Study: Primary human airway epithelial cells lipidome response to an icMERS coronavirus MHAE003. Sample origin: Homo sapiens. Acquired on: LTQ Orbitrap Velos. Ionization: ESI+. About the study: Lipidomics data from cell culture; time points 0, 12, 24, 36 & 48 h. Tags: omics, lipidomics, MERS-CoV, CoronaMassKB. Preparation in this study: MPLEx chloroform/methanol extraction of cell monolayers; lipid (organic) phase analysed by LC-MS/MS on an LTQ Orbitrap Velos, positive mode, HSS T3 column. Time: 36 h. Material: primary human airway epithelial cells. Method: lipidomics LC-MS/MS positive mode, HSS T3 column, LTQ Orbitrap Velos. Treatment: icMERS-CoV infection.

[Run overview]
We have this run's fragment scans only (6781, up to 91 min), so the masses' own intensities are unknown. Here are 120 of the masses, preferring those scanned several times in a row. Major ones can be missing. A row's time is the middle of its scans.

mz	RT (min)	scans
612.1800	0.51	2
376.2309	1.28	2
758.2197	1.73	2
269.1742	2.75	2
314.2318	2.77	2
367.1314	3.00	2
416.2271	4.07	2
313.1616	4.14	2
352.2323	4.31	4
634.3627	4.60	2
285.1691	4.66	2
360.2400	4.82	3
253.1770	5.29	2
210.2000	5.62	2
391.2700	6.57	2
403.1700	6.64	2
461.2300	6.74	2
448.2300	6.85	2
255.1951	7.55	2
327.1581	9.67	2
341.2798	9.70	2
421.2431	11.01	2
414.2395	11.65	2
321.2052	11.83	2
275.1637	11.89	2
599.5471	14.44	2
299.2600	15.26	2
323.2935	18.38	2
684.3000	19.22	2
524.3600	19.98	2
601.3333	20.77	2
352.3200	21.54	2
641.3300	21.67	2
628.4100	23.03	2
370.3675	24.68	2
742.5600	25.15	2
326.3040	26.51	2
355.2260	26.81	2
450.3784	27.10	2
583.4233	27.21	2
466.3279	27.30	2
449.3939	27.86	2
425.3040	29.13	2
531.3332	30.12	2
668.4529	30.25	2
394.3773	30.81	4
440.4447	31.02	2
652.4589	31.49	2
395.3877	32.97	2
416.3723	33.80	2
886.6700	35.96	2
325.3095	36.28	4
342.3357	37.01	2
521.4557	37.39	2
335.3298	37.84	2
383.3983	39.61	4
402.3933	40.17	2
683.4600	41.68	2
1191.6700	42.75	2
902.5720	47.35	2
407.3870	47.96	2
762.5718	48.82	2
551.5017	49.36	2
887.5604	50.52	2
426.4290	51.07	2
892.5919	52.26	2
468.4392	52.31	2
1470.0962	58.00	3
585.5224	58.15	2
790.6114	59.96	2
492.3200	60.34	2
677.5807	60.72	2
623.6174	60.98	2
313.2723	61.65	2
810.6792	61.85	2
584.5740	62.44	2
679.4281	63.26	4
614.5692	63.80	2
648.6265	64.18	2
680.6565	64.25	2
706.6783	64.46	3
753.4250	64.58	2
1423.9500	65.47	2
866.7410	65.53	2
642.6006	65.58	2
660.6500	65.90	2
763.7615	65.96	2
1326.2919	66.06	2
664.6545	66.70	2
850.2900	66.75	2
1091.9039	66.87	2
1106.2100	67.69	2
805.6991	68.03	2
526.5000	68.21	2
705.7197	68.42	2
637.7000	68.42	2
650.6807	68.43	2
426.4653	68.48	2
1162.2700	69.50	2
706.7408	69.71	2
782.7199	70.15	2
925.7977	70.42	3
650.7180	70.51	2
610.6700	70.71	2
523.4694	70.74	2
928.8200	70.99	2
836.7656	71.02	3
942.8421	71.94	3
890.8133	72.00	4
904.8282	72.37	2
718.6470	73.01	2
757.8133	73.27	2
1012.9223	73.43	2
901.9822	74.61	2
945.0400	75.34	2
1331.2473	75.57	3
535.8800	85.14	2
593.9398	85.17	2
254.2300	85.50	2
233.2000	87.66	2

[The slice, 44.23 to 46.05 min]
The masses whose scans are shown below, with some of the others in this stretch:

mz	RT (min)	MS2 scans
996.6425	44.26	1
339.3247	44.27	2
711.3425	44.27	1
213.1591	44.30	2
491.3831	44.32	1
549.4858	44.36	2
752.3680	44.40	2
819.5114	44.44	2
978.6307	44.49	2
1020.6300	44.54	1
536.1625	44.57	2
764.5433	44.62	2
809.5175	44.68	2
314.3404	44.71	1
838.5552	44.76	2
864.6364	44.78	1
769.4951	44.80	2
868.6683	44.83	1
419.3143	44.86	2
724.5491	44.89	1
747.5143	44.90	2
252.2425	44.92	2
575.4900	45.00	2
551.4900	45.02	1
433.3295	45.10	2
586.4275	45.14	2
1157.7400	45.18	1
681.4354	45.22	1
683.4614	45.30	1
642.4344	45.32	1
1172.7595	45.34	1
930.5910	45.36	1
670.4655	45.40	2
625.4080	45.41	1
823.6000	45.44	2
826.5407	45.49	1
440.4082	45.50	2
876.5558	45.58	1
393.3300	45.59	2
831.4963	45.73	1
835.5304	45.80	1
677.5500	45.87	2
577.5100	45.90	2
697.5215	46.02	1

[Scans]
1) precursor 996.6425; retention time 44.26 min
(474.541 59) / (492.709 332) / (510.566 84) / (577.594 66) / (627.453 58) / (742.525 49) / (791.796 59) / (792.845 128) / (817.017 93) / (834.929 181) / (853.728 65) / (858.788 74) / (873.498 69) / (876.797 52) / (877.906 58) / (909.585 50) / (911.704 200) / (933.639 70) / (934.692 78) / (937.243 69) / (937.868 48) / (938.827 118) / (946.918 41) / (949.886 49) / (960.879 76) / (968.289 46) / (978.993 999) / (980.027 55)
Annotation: Ion formula probably C50H94NO18+. This ion alone may not settle the call. Much of the strong signal is not assigned to this ion.

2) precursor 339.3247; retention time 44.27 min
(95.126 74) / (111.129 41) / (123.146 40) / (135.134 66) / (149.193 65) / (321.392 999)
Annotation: Ion formula probably C22H43O2+. Much of the strong signal is not assigned to this ion.

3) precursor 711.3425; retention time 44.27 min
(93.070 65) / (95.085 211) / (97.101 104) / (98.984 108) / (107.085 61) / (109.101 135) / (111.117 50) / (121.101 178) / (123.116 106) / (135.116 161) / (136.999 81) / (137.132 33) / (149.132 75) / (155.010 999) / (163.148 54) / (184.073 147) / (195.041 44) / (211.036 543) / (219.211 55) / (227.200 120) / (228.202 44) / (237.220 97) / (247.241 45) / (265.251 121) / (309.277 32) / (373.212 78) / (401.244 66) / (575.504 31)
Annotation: Fragments with one fitting formula: 163.148 C12H19+, 149.132 C11H17+, 135.116 C10H15+, 123.116 C9H15+, 121.101 C9H13+, 109.101 C8H13+, 107.085 C8H11+, 97.101 C7H13+, 95.085 C7H11+, 93.070 C7H9+.

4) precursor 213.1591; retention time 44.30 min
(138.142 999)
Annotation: Ion formula probably C11H21N2O2+. Much of the strong signal is not assigned to this ion.

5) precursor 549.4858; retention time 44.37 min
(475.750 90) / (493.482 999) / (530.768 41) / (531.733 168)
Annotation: Ion formula C35H65O4+; adduct and structure open. This scan alone may not settle the call. Much of the strong signal is not assigned to this ion.

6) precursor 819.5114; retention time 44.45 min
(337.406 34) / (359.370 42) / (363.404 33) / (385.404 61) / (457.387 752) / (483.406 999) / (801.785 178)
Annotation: Ion formula probably C44H77NaO10P+. (p = 0.72). Likely class: Glycerophospholipids. This scan alone may not settle the call.
Annotated peaks:
457.387 = C27H53O5+
385.404 = C25H53O2+

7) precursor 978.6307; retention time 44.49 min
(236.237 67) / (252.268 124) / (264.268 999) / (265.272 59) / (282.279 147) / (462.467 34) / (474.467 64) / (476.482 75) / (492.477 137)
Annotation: C50H92NO17+; most likely C50H93NO18 as [M+H-H2O]+. No structure assigned. (p = 0.99). Likely class: Sphingolipids.
Annotated peaks:
492.477 = C32H62NO2+
476.482 = C32H62NO+
474.467 = C32H60NO+
282.279 = C18H36NO+
264.268 = C18H34N+
252.268 = C17H34N+
236.237 = C16H30N+
Candidates for C50H93NO18 [M+H-H2O]+, with the chance of each:
CCCCCCCCCCCCCC=CC(O)C(COC1OC(CO)C(OC2OC(CO)C(OC3OC(CO)C(O)C(O)C3O)C(O)C2O)C(O)C1O)NC(=O)CCCCCCCCCCCCC: 0.24
iGb3Cer d18:1/14:0, CCCCCCCCCCCCCC=CC(O)C(COC1OC(CO)C(OC2OC(CO)C(O)C(OC3OC(CO)C(O)C(O)C3O)C2O)C(O)C1O)NC(=O)CCCCCCCCCCCCC: 0.14
something else: 0.62

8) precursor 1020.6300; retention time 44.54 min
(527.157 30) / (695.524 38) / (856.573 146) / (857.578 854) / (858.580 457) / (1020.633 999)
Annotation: Ion formula probably C50H93NNaO18+. The selected precursor is its M+2 isotope peak. (p = 0.56)

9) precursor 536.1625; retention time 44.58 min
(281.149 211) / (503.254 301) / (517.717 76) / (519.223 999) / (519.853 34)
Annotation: Reads as siloxane background ion. This scan alone may not settle the call. (p = 0.93)

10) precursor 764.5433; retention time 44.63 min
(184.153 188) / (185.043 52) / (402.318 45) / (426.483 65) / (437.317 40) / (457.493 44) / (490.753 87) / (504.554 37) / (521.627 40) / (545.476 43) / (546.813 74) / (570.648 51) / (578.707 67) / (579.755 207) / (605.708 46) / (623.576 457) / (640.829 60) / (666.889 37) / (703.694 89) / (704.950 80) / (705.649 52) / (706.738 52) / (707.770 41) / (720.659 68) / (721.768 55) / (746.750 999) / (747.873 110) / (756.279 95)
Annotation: Ion formula C40H79NO10P+; adduct and structure open. This scan alone may not settle the call.

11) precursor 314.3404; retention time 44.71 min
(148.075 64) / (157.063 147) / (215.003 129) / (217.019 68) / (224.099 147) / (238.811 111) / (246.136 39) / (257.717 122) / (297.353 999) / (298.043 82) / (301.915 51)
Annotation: Ion formula probably C20H44NO+. This scan alone may not settle the call. Much of the strong signal is not assigned to this ion.

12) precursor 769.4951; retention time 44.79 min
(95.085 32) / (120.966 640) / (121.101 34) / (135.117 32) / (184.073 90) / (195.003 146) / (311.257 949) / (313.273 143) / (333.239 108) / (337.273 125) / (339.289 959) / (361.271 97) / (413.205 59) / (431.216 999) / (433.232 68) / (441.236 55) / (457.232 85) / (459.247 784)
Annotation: Ion formula probably C40H75NaO10P+. (p = 0.69). Likely class: Glycerophospholipids.
Annotated peaks:
413.205 = C19H35NaO6P+
339.289 = C21H39O3+
333.239 = C19H34NaO3+
313.273 = C19H37O3+
311.257 = C19H35O3+
195.003 = C3H9NaO6P+

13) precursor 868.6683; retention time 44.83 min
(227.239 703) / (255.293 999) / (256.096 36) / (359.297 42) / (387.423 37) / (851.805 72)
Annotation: Ion formula probably C46H94NO13+. This scan alone may not settle the call. (p = 0.83)

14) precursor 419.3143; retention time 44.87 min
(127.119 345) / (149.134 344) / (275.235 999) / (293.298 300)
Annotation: C26H43O4+; most likely C26H42O4 as [M+H]+. No structure assigned. (p = 0.82). Likely class: Benzene and substituted derivatives. This scan alone may not settle the call.
Annotated peaks:
275.235 = C19H31O+

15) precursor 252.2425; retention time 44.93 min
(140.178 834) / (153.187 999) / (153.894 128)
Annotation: Ion formula C15H30N3+; adduct and structure open. This scan alone may not settle the call. Much of the strong signal is not assigned to this ion.

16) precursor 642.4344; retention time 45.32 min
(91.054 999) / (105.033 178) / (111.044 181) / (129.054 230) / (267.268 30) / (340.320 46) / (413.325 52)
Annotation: C38H60NO7+; most likely C38H56O7 as [M+NH4]+. No structure assigned. (p = 0.97).
Annotated peaks:
413.325 = C24H45O5+
340.320 = C21H42NO2+
129.054 = C6H9O3+
111.044 = C6H7O2+
105.033 = C7H5O+
91.054 = C7H7+
Candidates for C38H56O7 [M+NH4]+, with the chance of each:
CCCCCCCCCCCCCCCCCC(=O)OCC(O)C1OC(c2ccccc2)OC2COC(c3ccccc3)OC21: 0.07
CC(C)CCCCCCCCCCCCCCC(=O)OCC(O)C1OC(c2ccccc2)OC2COC(c3ccccc3)OC21: 0.04
something else: 0.89

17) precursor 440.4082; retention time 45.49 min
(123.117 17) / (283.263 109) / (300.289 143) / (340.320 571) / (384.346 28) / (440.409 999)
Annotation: C27H54NO3+; most likely C27H53NO3 as [M+H]+. No structure assigned. (p = 0.94).
Annotated peaks:
440.409 = precursor
384.346 = C23H46NO3+ (loss of C4H8)
340.320 = C21H42NO2+
300.289 = C18H38NO2+
283.263 = C18H35O2+
Candidates for C27H53NO3 [M+H]+, with the chance of each:
CCCCCCCCCCCCCCCC(=O)OCCN1C(C)(C)CC(O)CC1(C)C (in silico): 0.20
something else: 0.80

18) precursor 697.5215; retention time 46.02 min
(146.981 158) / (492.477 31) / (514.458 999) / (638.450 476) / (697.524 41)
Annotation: Lipid SM 32:1;O2 (C37H75N2O6P, [M+Na]+); chains and positions are not fixed. (p = 0.97).
Annotated peaks:
697.524 = precursor
638.450 = C34H66NNaO6P+ (loss of C3H9N)
146.981 = C2H5NaO4P+

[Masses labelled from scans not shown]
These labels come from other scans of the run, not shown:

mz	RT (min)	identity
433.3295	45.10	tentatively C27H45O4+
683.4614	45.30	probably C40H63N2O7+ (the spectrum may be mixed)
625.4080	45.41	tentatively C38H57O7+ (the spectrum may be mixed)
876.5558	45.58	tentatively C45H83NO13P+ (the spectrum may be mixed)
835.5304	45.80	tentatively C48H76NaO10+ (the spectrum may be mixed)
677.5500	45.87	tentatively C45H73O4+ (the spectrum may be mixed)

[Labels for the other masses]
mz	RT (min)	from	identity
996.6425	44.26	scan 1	tentatively C50H94NO18+ (the spectrum may be mixed)
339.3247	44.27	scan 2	tentatively C22H43O2+ (the spectrum may be mixed)
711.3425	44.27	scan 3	not assigned
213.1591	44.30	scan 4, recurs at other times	tentatively C11H21N2O2+ (the spectrum may be mixed) (perhaps background, or a peak's tail)
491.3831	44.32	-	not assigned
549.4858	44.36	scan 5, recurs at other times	probably C35H65O4+ (the spectrum may be mixed) (perhaps background, or a peak's tail)
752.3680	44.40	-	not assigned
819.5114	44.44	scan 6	tentatively C44H77NaO10P+
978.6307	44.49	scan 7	probably C50H93NO18 [M+H-H2O]+
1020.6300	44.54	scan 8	perhaps an isotope peak of C50H93NNaO18+
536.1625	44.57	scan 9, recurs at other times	probably a siloxane background ion (perhaps background, or a peak's tail)
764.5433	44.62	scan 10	probably C40H79NO10P+
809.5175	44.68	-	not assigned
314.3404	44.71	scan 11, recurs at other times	tentatively C20H44NO+ (the spectrum may be mixed) (perhaps background, or a peak's tail)
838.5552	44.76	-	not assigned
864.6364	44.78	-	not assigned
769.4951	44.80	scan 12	tentatively C40H75NaO10P+
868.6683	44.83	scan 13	tentatively C46H94NO13+
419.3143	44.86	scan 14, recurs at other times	probably C26H42O4 [M+H]+ (perhaps background, or a peak's tail)
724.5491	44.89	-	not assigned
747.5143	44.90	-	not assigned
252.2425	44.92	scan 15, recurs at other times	probably C15H30N3+ (the spectrum may be mixed) (perhaps background, or a peak's tail)
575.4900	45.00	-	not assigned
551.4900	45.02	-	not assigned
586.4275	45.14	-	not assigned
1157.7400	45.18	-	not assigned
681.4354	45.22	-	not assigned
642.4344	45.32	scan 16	probably C38H56O7 [M+NH4]+
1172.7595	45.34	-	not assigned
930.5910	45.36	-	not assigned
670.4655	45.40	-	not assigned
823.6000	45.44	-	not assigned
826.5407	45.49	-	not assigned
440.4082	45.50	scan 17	probably C27H53NO3 [M+H]+
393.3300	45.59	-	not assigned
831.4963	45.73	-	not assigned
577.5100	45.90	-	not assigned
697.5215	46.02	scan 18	SM 32:1;O2, C37H75N2O6P [M+Na]+